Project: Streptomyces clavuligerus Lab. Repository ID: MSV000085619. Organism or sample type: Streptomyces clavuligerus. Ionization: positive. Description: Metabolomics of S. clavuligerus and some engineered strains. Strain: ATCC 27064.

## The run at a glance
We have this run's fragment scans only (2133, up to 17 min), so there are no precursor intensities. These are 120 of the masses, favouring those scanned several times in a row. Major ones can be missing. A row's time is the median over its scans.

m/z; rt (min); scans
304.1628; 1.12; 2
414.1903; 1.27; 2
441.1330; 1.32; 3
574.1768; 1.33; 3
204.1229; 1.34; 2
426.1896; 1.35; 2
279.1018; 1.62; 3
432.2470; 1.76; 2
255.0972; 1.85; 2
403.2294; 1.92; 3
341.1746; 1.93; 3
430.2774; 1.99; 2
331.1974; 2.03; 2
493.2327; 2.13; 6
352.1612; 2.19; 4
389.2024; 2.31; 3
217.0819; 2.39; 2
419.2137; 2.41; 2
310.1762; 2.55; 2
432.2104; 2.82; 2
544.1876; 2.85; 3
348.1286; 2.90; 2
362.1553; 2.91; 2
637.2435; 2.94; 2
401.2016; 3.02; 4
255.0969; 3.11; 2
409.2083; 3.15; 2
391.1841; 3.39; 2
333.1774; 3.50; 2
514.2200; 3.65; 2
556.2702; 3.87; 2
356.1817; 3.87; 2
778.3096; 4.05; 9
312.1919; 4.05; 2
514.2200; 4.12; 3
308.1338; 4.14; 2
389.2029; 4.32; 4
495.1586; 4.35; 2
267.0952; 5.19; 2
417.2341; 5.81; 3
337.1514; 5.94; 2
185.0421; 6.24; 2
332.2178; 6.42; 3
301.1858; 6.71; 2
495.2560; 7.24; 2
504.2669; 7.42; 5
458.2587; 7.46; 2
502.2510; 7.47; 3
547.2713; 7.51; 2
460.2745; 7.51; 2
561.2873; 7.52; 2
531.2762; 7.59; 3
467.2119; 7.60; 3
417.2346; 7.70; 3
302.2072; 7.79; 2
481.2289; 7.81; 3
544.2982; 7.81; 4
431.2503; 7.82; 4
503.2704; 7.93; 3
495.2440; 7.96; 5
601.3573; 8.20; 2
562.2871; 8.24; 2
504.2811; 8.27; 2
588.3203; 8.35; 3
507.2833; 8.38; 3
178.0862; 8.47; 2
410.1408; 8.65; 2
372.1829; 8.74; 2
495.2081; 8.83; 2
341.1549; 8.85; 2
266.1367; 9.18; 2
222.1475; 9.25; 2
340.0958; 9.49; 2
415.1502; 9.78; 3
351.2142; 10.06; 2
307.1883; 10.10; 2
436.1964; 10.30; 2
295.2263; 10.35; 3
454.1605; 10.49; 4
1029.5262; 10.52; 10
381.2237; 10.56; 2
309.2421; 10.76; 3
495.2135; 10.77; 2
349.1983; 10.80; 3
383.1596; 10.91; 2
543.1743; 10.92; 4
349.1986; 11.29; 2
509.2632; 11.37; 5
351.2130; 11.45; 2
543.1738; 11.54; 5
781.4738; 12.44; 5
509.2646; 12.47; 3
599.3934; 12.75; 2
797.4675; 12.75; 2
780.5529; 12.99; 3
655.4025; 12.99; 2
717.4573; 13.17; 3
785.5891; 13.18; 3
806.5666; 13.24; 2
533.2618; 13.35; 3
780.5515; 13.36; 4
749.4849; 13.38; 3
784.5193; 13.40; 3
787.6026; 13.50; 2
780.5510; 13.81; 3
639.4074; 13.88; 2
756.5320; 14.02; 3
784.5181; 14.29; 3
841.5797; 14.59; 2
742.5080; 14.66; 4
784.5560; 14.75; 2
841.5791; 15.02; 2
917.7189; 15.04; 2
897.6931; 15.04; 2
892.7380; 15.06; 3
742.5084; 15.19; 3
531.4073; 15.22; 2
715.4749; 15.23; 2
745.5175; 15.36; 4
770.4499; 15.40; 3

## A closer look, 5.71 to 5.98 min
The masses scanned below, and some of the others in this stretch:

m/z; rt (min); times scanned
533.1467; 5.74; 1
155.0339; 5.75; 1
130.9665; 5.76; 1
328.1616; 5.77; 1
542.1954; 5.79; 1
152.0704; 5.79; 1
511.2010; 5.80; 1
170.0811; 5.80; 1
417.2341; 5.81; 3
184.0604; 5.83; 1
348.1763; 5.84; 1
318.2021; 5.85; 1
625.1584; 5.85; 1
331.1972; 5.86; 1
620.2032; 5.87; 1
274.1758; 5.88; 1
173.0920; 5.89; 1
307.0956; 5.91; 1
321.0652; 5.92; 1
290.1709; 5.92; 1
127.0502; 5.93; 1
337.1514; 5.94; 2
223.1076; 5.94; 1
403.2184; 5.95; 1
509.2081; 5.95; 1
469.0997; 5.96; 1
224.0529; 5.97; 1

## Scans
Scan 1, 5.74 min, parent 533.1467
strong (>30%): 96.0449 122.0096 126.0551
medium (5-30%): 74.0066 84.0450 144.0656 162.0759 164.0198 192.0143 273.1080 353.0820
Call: C18H33N2O12S2+; most likely C18H32N2O12S2 as [M+H]+. No structure assigned. Likely class: Organooxygen compounds.
Candidates for C18H32N2O12S2 [M+H]+, with the chance of each: CSSCC(NC(C)=O)C(=O)NC1C(OC2C(O)C(O)C(O)C(O)C2O)OC(CO)C(O)C1O (in silico) 0.19; something else 0.81
Peak assignments: 273.1080: C11H17N2O6+; 162.0759: C6H12NO4+; 144.0656: C6H10NO3+; 126.0551: C6H8NO2+; 96.0449: C5H6NO+; 84.0450: C4H6NO+; 74.0066: C2H4NS+

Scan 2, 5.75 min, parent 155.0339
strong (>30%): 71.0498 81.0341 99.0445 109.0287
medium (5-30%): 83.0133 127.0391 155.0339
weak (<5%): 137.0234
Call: [M+H]+, C7H6O4, O=C1C=C2C(=CCOC2O)O1, patulin [level 2].
Peak assignments: 155.0339: C7H7O4+ precursor; 137.0234: C7H5O3+ (loss of H2O); 127.0391: C6H7O3+ (loss of CO); 109.0287: C6H5O2+ (loss of CH2O2); 99.0445: C5H7O2+ (loss of C2O2); 83.0133: C4H3O2+ (loss of C3H4O2); 81.0341: C5H5O+ (loss of C2H2O3); 71.0498: C4H7O+ (loss of C3O3)

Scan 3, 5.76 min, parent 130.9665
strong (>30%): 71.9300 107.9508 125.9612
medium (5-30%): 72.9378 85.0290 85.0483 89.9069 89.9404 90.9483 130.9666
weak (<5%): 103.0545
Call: Reads as inorganic or metal-containing ion.

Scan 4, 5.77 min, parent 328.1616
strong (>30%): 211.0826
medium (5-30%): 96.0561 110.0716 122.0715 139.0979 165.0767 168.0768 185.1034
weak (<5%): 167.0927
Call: C13H22N5O5+; most likely C13H21N5O5 as [M+H]+. No structure assigned. Likely class: Carboxylic acids and derivatives.
Candidates for C13H21N5O5 [M+H]+, with the chance of each: CC(C)C(NC(=O)NC(CCc1cnc(N)[nH]1)C(=O)O)C(=O)O (in silico) 0.16; something else 0.84
Peak assignments: 211.0826: C8H11N4O3+; 185.1034: C7H13N4O2+; 168.0768: C7H10N3O2+; 139.0979: C6H11N4+; 122.0715: C6H8N3+; 110.0716: C5H8N3+; 96.0561: C4H6N3+

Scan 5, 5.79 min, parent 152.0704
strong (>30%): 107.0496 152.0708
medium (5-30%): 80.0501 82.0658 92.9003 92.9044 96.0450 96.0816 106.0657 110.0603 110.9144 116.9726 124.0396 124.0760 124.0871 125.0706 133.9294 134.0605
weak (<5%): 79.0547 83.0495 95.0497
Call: Composition C8H10NO2+; not identified further.
Peak assignments: 152.0708: C8H10NO2+ precursor; 134.0605: C8H8NO+ (loss of H2O); 124.0760: C7H10NO+ (loss of CO); 124.0396: C6H6NO2+ (loss of C2H4); 110.0603: C6H8NO+ (loss of C2H2O); 107.0496: C7H7O+ (loss of CH3NO); 106.0657: C7H8N+ (loss of CH2O2); 96.0816: C6H10N+ (loss of C2O2); 96.0450: C5H6NO+ (loss of C3H4O); 95.0497: C6H7O+ (loss of C2H3NO); 83.0495: C5H7O+ (loss of C3H3NO); 82.0658: C5H8N+ (loss of C3H2O2); 80.0501: C5H6N+ (loss of C3H4O2); 79.0547: C6H7+ (loss of C2H3NO2)

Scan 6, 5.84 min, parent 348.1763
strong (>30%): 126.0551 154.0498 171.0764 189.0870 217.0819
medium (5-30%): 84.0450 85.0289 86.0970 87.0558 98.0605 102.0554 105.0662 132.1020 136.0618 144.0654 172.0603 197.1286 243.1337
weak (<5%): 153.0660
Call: C14H26N3O7+; most likely C14H25N3O7 as [M+H]+. No structure assigned. Likely class: Carboxylic acids and derivatives.
Candidates for C14H25N3O7 [M+H]+, with the chance of each: Ser-Glu-Leu, CC(C)CC(NC(=O)C(CCC(=O)O)NC(=O)C(N)CO)C(=O)O 0.24; Ser-Glu-Ile, CCC(C)C(NC(=O)C(CCC(=O)O)NC(=O)C(N)CO)C(=O)O 0.07; something else 0.69
Peak assignments: 243.1337: C11H19N2O4+; 217.0819: C8H13N2O5+; 197.1286: C10H17N2O2+; 189.0870: C7H13N2O4+; 172.0603: C7H10NO4+; 171.0764: C7H11N2O3+; 154.0498: C7H8NO3+; 153.0660: C7H9N2O2+; 144.0654: C6H10NO3+; 132.1020: C6H14NO2+; 126.0551: C6H8NO2+; 105.0662: C3H9N2O2+; 102.0554: C4H8NO2+; 98.0605: C5H8NO+; 87.0558: C3H7N2O+; 86.0970: C5H12N+; 85.0289: C4H5O2+; 84.0450: C4H6NO+

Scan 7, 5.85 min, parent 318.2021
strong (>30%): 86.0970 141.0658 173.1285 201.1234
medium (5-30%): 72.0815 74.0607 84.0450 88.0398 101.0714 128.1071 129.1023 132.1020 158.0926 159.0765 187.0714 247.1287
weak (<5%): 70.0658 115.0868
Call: C14H28N3O5+; most likely C14H27N3O5 as [M+H]+. No structure assigned.
Candidates for C14H27N3O5 [M+H]+, with the chance of each: Thr-Val-Val, CC(C)C(NC(=O)C(NC(=O)C(N)C(C)O)C(C)C)C(=O)O 0.15; Ser-Leu-Val, CC(C)CC(NC(=O)C(N)CO)C(=O)NC(C(=O)O)C(C)C 0.03; something else 0.82
Peak assignments: 247.1287: C10H19N2O5+ (loss of C4H9N); 201.1234: C9H17N2O3+; 187.0714: C7H11N2O4+; 173.1285: C8H17N2O2+; 159.0765: C6H11N2O3+; 158.0926: C6H12N3O2+; 141.0658: C6H9N2O2+; 132.1020: C6H14NO2+; 129.1023: C6H13N2O+; 128.1071: C7H14NO+; 115.0868: C5H11N2O+; 101.0714: C4H9N2O+; 88.0398: C3H6NO2+; 86.0970: C5H12N+; 84.0450: C4H6NO+; 74.0607: C3H8NO+; 72.0815: C4H10N+; 70.0658: C4H8N+

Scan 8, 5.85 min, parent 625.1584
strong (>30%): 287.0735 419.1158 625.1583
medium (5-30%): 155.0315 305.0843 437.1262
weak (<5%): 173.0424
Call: [M+Na]+ of C22H34O19; a weak lead is Ribocitrin, O=C(O)CCC(CC(=O)O)(OC1OC(CO)C(OC2OC(CO)C(O)C2OC2OC(CO)C(O)C2O)C1O)C(=O)O or something close to it.
Candidates for C22H34O19 [M+Na]+, with the chance of each: Ribocitrin, O=C(O)CCC(CC(=O)O)(OC1OC(CO)C(OC2OC(CO)C(O)C2OC2OC(CO)C(O)C2O)C1O)C(=O)O 0.46; O=C(O)CCC(CC(=O)O)(OC1OC(CO)C(OC2OC(CO)C(O)C2O)C1OC1OC(CO)C(O)C1O)C(=O)O 0.18; something else 0.36
Peak assignments: 625.1583: C22H34NaO19+ precursor; 437.1262: C15H26NaO13+; 419.1158: C15H24NaO12+; 305.0843: C10H18NaO9+; 287.0735: C10H16NaO8+; 173.0424: C5H10NaO5+; 155.0315: C5H8NaO4+

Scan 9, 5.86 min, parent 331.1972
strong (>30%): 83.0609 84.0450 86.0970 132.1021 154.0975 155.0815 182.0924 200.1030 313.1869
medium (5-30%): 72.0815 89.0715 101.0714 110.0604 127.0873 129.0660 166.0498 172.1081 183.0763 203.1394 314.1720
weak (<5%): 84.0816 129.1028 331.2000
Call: C14H27N4O5+; most likely C14H26N4O5 as [M+H]+. No structure assigned.
Candidates for C14H26N4O5 [M+H]+, with the chance of each: Gln-Ala-Leu, CC(C)CC(NC(=O)C(C)NC(=O)C(N)CCC(N)=O)C(=O)O 0.11; something else 0.89
Peak assignments: 331.2000: C14H27N4O5+ precursor; 314.1720: C14H24N3O5+ (loss of NH3); 313.1869: C14H25N4O4+ (loss of H2O); 203.1394: C9H19N2O3+; 200.1030: C8H14N3O3+; 183.0763: C8H11N2O3+; 182.0924: C8H12N3O2+; 172.1081: C7H14N3O2+; 166.0498: C8H8NO3+; 155.0815: C7H11N2O2+; 154.0975: C7H12N3O+; 132.1021: C6H14NO2+; 129.1028: C6H13N2O+; 129.0660: C5H9N2O2+; 127.0873: C6H11N2O+; 110.0604: C6H8NO+; 101.0714: C4H9N2O+; 89.0715: C3H9N2O+; 86.0970: C5H12N+; 84.0816: C5H10N+; 84.0450: C4H6NO+; 83.0609: C4H7N2+; 72.0815: C4H10N+

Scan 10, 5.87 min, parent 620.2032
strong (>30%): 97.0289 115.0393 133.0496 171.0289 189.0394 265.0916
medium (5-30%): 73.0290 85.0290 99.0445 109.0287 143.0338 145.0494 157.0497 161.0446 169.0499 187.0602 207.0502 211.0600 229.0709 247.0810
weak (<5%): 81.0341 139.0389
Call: Comes out with scan 8, and the two masses fit one molecule, C22H34O19, as [M+Na]+ there and [M+NH4]+ here. So this ion is probably C22H38NO19+.
Candidates for C22H34O19 [M+NH4]+, with the chance of each: Ribocitrin, O=C(O)CCC(CC(=O)O)(OC1OC(CO)C(OC2OC(CO)C(O)C2OC2OC(CO)C(O)C2O)C1O)C(=O)O 0.43; O=C(O)CCC(CC(=O)O)(OC1OC(CO)C(OC2OC(CO)C(O)C2O)C1OC1OC(CO)C(O)C1O)C(=O)O 0.11; something else 0.46
Peak assignments: 265.0916: C10H17O8+; 247.0810: C10H15O7+; 229.0709: C10H13O6+; 211.0600: C10H11O5+; 207.0502: C7H11O7+; 189.0394: C7H9O6+; 187.0602: C8H11O5+; 171.0289: C7H7O5+; 169.0499: C8H9O4+; 161.0446: C6H9O5+; 157.0497: C7H9O4+; 145.0494: C6H9O4+; 143.0338: C6H7O4+; 139.0389: C7H7O3+; 133.0496: C5H9O4+; 115.0393: C5H7O3+; 109.0287: C6H5O2+; 99.0445: C5H7O2+; 97.0289: C5H5O2+; 85.0290: C4H5O2+; 81.0341: C5H5O+; 73.0290: C3H5O2+

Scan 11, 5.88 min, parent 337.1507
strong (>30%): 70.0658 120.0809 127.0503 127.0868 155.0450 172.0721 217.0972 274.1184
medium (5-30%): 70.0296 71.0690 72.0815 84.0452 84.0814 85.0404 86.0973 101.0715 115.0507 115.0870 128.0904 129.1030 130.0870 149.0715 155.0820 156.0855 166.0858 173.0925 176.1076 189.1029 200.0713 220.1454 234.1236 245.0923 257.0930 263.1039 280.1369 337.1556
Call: [M+H]+ of C15H20N4O5; a weak lead is Gly-Asn-Phe, NCC(=O)NC(CC(N)=O)C(=O)NC(Cc1ccccc1)C(=O)O or something close to it.
Peak assignments: 274.1184: C14H16N3O3+ (loss of CH5NO2); 263.1039: C13H15N2O4+ (loss of C2H6N2O); 257.0930: C14H13N2O3+; 245.0923: C13H13N2O3+ (loss of C2H8N2O2); 234.1236: C12H16N3O2+; 220.1454: C12H18N3O+; 217.0972: C12H13N2O2+; 200.0713: C12H10NO2+; 189.1029: C11H13N2O+; 176.1076: C11H14NO+; 173.0925: C7H13N2O3+; 172.0721: C6H10N3O3+; 166.0858: C9H12NO2+; 155.0820: C7H11N2O2+; 155.0450: C6H7N2O3+; 149.0715: C8H9N2O+; 130.0870: C6H12NO2+; 129.1030: C6H13N2O+; 127.0868: C6H11N2O+; 127.0503: C5H7N2O2+; 120.0809: C8H10N+; 115.0870: C5H11N2O+; 115.0507: C4H7N2O2+; 101.0715: C4H9N2O+; 86.0973: C5H12N+; 85.0404: C3H5N2O+; 84.0814: C5H10N+; 84.0452: C4H6NO+; 72.0815: C4H10N+; 70.0658: C4H8N+; 70.0296: C3H4NO+

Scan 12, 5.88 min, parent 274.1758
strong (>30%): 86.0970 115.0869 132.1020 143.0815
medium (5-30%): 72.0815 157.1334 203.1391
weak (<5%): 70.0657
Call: C12H24N3O4+; most likely C12H23N3O4 as [M+H]+. No structure assigned.
Candidates for C12H23N3O4 [M+H]+, with the chance of each: Ala-Ala-Leu, CC(C)CC(NC(=O)C(C)NC(=O)C(C)N)C(=O)O 0.19; Ala-Ala-Ile, CCC(C)C(NC(=O)C(C)NC(=O)C(C)N)C(=O)O 0.14; something else 0.67
Peak assignments: 203.1391: C9H19N2O3+ (loss of C3H5NO); 157.1334: C8H17N2O+; 143.0815: C6H11N2O2+; 132.1020: C6H14NO2+; 115.0869: C5H11N2O+; 86.0970: C5H12N+; 72.0815: C4H10N+; 70.0657: C4H8N+

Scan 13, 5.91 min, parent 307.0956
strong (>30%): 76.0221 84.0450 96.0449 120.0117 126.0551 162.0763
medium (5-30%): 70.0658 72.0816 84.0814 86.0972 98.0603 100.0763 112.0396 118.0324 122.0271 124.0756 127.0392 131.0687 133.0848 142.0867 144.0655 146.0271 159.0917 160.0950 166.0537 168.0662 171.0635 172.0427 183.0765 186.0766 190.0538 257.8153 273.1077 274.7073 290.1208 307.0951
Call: Ion formula probably C11H19N2O6S+.
Peak assignments: 307.0951: C11H19N2O6S+ precursor; 273.1077: C11H17N2O6+ (loss of H2S); 190.0538: C7H12NO3S+; 186.0766: C8H12NO4+; 183.0765: C8H11N2O3+; 172.0427: C7H10NO2S+; 168.0662: C8H10NO3+; 166.0537: C5H12NO3S+; 162.0763: C6H12NO4+; 159.0917: C10H11N2+; 146.0271: C5H8NO2S+; 144.0655: C6H10NO3+; 142.0867: C7H12NO2+; 127.0392: C6H7O3+; 126.0551: C6H8NO2+; 124.0756: C7H10NO+; 122.0271: C3H8NO2S+; 120.0117: C3H6NO2S+; 118.0324: C4H8NOS+; 112.0396: C5H6NO2+; 100.0763: C5H10NO+; 98.0603: C5H8NO+; 96.0449: C5H6NO+; 86.0972: C5H12N+; 84.0814: C5H10N+; 84.0450: C4H6NO+; 76.0221: C2H6NS+; 72.0816: C4H10N+; 70.0658: C4H8N+

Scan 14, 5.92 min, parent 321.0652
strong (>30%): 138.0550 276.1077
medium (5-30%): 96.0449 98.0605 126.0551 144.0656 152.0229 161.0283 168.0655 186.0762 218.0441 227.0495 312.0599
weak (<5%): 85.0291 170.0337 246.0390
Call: Likely calcium adduct ion: CaC15H16NO3Na+.

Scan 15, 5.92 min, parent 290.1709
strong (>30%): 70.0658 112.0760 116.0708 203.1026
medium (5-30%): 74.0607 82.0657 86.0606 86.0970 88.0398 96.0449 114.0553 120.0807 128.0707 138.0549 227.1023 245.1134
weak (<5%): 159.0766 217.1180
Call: Ion formula probably C12H24N3O5+.
Peak assignments: 245.1134: C10H17N2O5+ (loss of C2H7N); 227.1023: C10H15N2O4+; 217.1180: C9H17N2O4+ (loss of C3H7NO); 203.1026: C8H15N2O4+ (loss of C4H9NO); 159.0766: C6H11N2O3+; 138.0549: C7H8NO2+; 128.0707: C6H10NO2+; 120.0807: C8H10N+; 116.0708: C5H10NO2+; 114.0553: C5H8NO2+; 112.0760: C6H10NO+; 96.0449: C5H6NO+; 88.0398: C3H6NO2+; 86.0970: C5H12N+; 86.0606: C4H8NO+; 82.0657: C5H8N+; 74.0607: C3H8NO+; 70.0658: C4H8N+

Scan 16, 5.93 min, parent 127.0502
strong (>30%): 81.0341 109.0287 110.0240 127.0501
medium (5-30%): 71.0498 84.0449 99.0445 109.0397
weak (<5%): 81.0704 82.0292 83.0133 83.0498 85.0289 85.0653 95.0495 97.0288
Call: Composition C5H7N2O2+; not identified further.

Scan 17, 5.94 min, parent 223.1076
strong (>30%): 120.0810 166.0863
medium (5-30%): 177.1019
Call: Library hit: Glycyl-L-phenylalanine; C11H14N2O3; [M+H]+; NCC(=O)NC(Cc1ccccc1)C(=O)O.
Peak assignments: 177.1019: C10H13N2O+ (loss of CH2O2); 166.0863: C9H12NO2+ (piece *NC(Cc1ccccc1)C(=O)O); 120.0810: C8H10N+ phenylalanine immonium

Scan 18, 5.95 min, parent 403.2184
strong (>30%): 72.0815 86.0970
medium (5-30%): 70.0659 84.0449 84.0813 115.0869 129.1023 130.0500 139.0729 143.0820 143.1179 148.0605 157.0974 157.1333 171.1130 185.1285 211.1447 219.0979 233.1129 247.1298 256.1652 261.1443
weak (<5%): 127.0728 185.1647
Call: C17H31N4O7+; most likely C17H30N4O7 as [M+H]+. No structure assigned.
Candidates for C17H30N4O7 [M+H]+, with the chance of each: CC(C)CC(N)C(=O)NC(C)C(=O)NC(C)C(=O)NC(CCC(=O)O)C(=O)O (in silico) 0.07; CC(C)CC(NC(=O)C(C)NC(=O)C(C)N)C(=O)NC(CCC(=O)O)C(=O)O (in silico) 0.04; something else 0.89
Peak assignments: 261.1443: C11H21N2O5+; 256.1652: C12H22N3O3+; 247.1298: C10H19N2O5+; 233.1129: C9H17N2O5+; 219.0979: C8H15N2O5+; 211.1447: C11H19N2O2+; 185.1647: C10H21N2O+; 185.1285: C9H17N2O2+; 171.1130: C8H15N2O2+; 157.1333: C8H17N2O+; 157.0974: C7H13N2O2+; 148.0605: C5H10NO4+; 143.1179: C7H15N2O+; 143.0820: C6H11N2O2+; 130.0500: C5H8NO3+; 129.1023: C6H13N2O+; 115.0869: C5H11N2O+; 86.0970: C5H12N+; 84.0813: C5H10N+; 84.0449: C4H6NO+; 72.0815: C4H10N+; 70.0659: C4H8N+

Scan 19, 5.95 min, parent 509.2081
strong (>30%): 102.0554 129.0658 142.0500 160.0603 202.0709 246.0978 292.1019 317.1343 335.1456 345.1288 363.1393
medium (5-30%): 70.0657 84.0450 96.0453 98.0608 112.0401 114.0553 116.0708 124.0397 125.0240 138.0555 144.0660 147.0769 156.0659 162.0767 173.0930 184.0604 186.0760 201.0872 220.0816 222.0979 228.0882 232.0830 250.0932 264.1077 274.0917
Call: C19H33N4O12+; most likely C19H32N4O12 as [M+H]+. No structure assigned.
Peak assignments: 335.1456: C13H23N2O8+; 317.1343: C13H21N2O7+; 292.1019: C9H16N4O7+•; 264.1077: C10H18NO7+; 250.0932: C9H16NO7+; 246.0978: C10H16NO6+; 232.0830: C9H14NO6+; 222.0979: C8H16NO6+; 220.0816: C8H14NO6+; 202.0709: C8H12NO5+; 201.0872: C8H13N2O4+; 186.0760: C8H12NO4+; 184.0604: C8H10NO4+; 173.0930: C7H13N2O3+; 162.0767: C6H12NO4+; 160.0603: C6H10NO4+; 156.0659: C7H10NO3+; 147.0769: C5H11N2O3+; 144.0660: C6H10NO3+; 142.0500: C6H8NO3+; 138.0555: C7H8NO2+; 129.0658: C5H9N2O2+; 125.0240: C6H5O3+; 124.0397: C6H6NO2+; 116.0708: C5H10NO2+; 114.0553: C5H8NO2+; 112.0401: C5H6NO2+; 102.0554: C4H8NO2+; 98.0608: C5H8NO+; 96.0453: C5H6NO+; 84.0450: C4H6NO+; 70.0657: C4H8N+

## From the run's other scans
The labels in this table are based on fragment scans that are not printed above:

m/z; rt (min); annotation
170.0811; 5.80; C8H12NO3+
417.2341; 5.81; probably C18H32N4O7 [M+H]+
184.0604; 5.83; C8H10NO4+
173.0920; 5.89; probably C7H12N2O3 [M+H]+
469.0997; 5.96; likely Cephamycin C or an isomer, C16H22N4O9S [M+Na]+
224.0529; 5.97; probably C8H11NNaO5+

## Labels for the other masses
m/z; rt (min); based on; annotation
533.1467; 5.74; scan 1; probably C18H32N2O12S2 [M+H]+
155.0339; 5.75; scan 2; putatively patulin, C7H6O4 [M+H]+
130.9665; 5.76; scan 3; probably an inorganic or metal-containing ion
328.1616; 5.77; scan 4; probably C13H21N5O5 [M+H]+
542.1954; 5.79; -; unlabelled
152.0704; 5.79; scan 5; C8H10NO2+
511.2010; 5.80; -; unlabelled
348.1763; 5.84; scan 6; probably C14H25N3O7 [M+H]+
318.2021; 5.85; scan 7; probably C14H27N3O5 [M+H]+
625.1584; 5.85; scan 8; tentatively Ribocitrin or an isomer, C22H34O19 [M+Na]+
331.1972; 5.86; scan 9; probably C14H26N4O5 [M+H]+
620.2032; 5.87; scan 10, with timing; probably [M+NH4]+ of the molecule that gives 625.1584 (tentatively Ribocitrin or an isomer)
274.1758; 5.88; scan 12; probably C12H23N3O4 [M+H]+
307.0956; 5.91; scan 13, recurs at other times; tentatively C11H19N2O6S+ (perhaps background, or a peak's tail)
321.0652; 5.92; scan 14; probably a calcium adduct ion
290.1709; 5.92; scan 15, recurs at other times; tentatively C12H24N3O5+ (perhaps background, or a peak's tail)
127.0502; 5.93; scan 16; probably C5H7N2O2+
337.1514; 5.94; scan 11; tentatively Gly-Asn-Phe or an isomer, C15H20N4O5 [M+H]+
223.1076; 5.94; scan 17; putatively Glycyl-L-phenylalanine, C11H14N2O3 [M+H]+
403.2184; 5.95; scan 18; probably C17H30N4O7 [M+H]+
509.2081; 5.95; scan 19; probably C19H32N4O12 [M+H]+

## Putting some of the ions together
- At 5.85 min, 2 masses probably come from one molecule, tentatively Ribocitrin or an isomer (C22H34O19): 625.1584 [M+Na]+ and 620.2032 [M+NH4]+.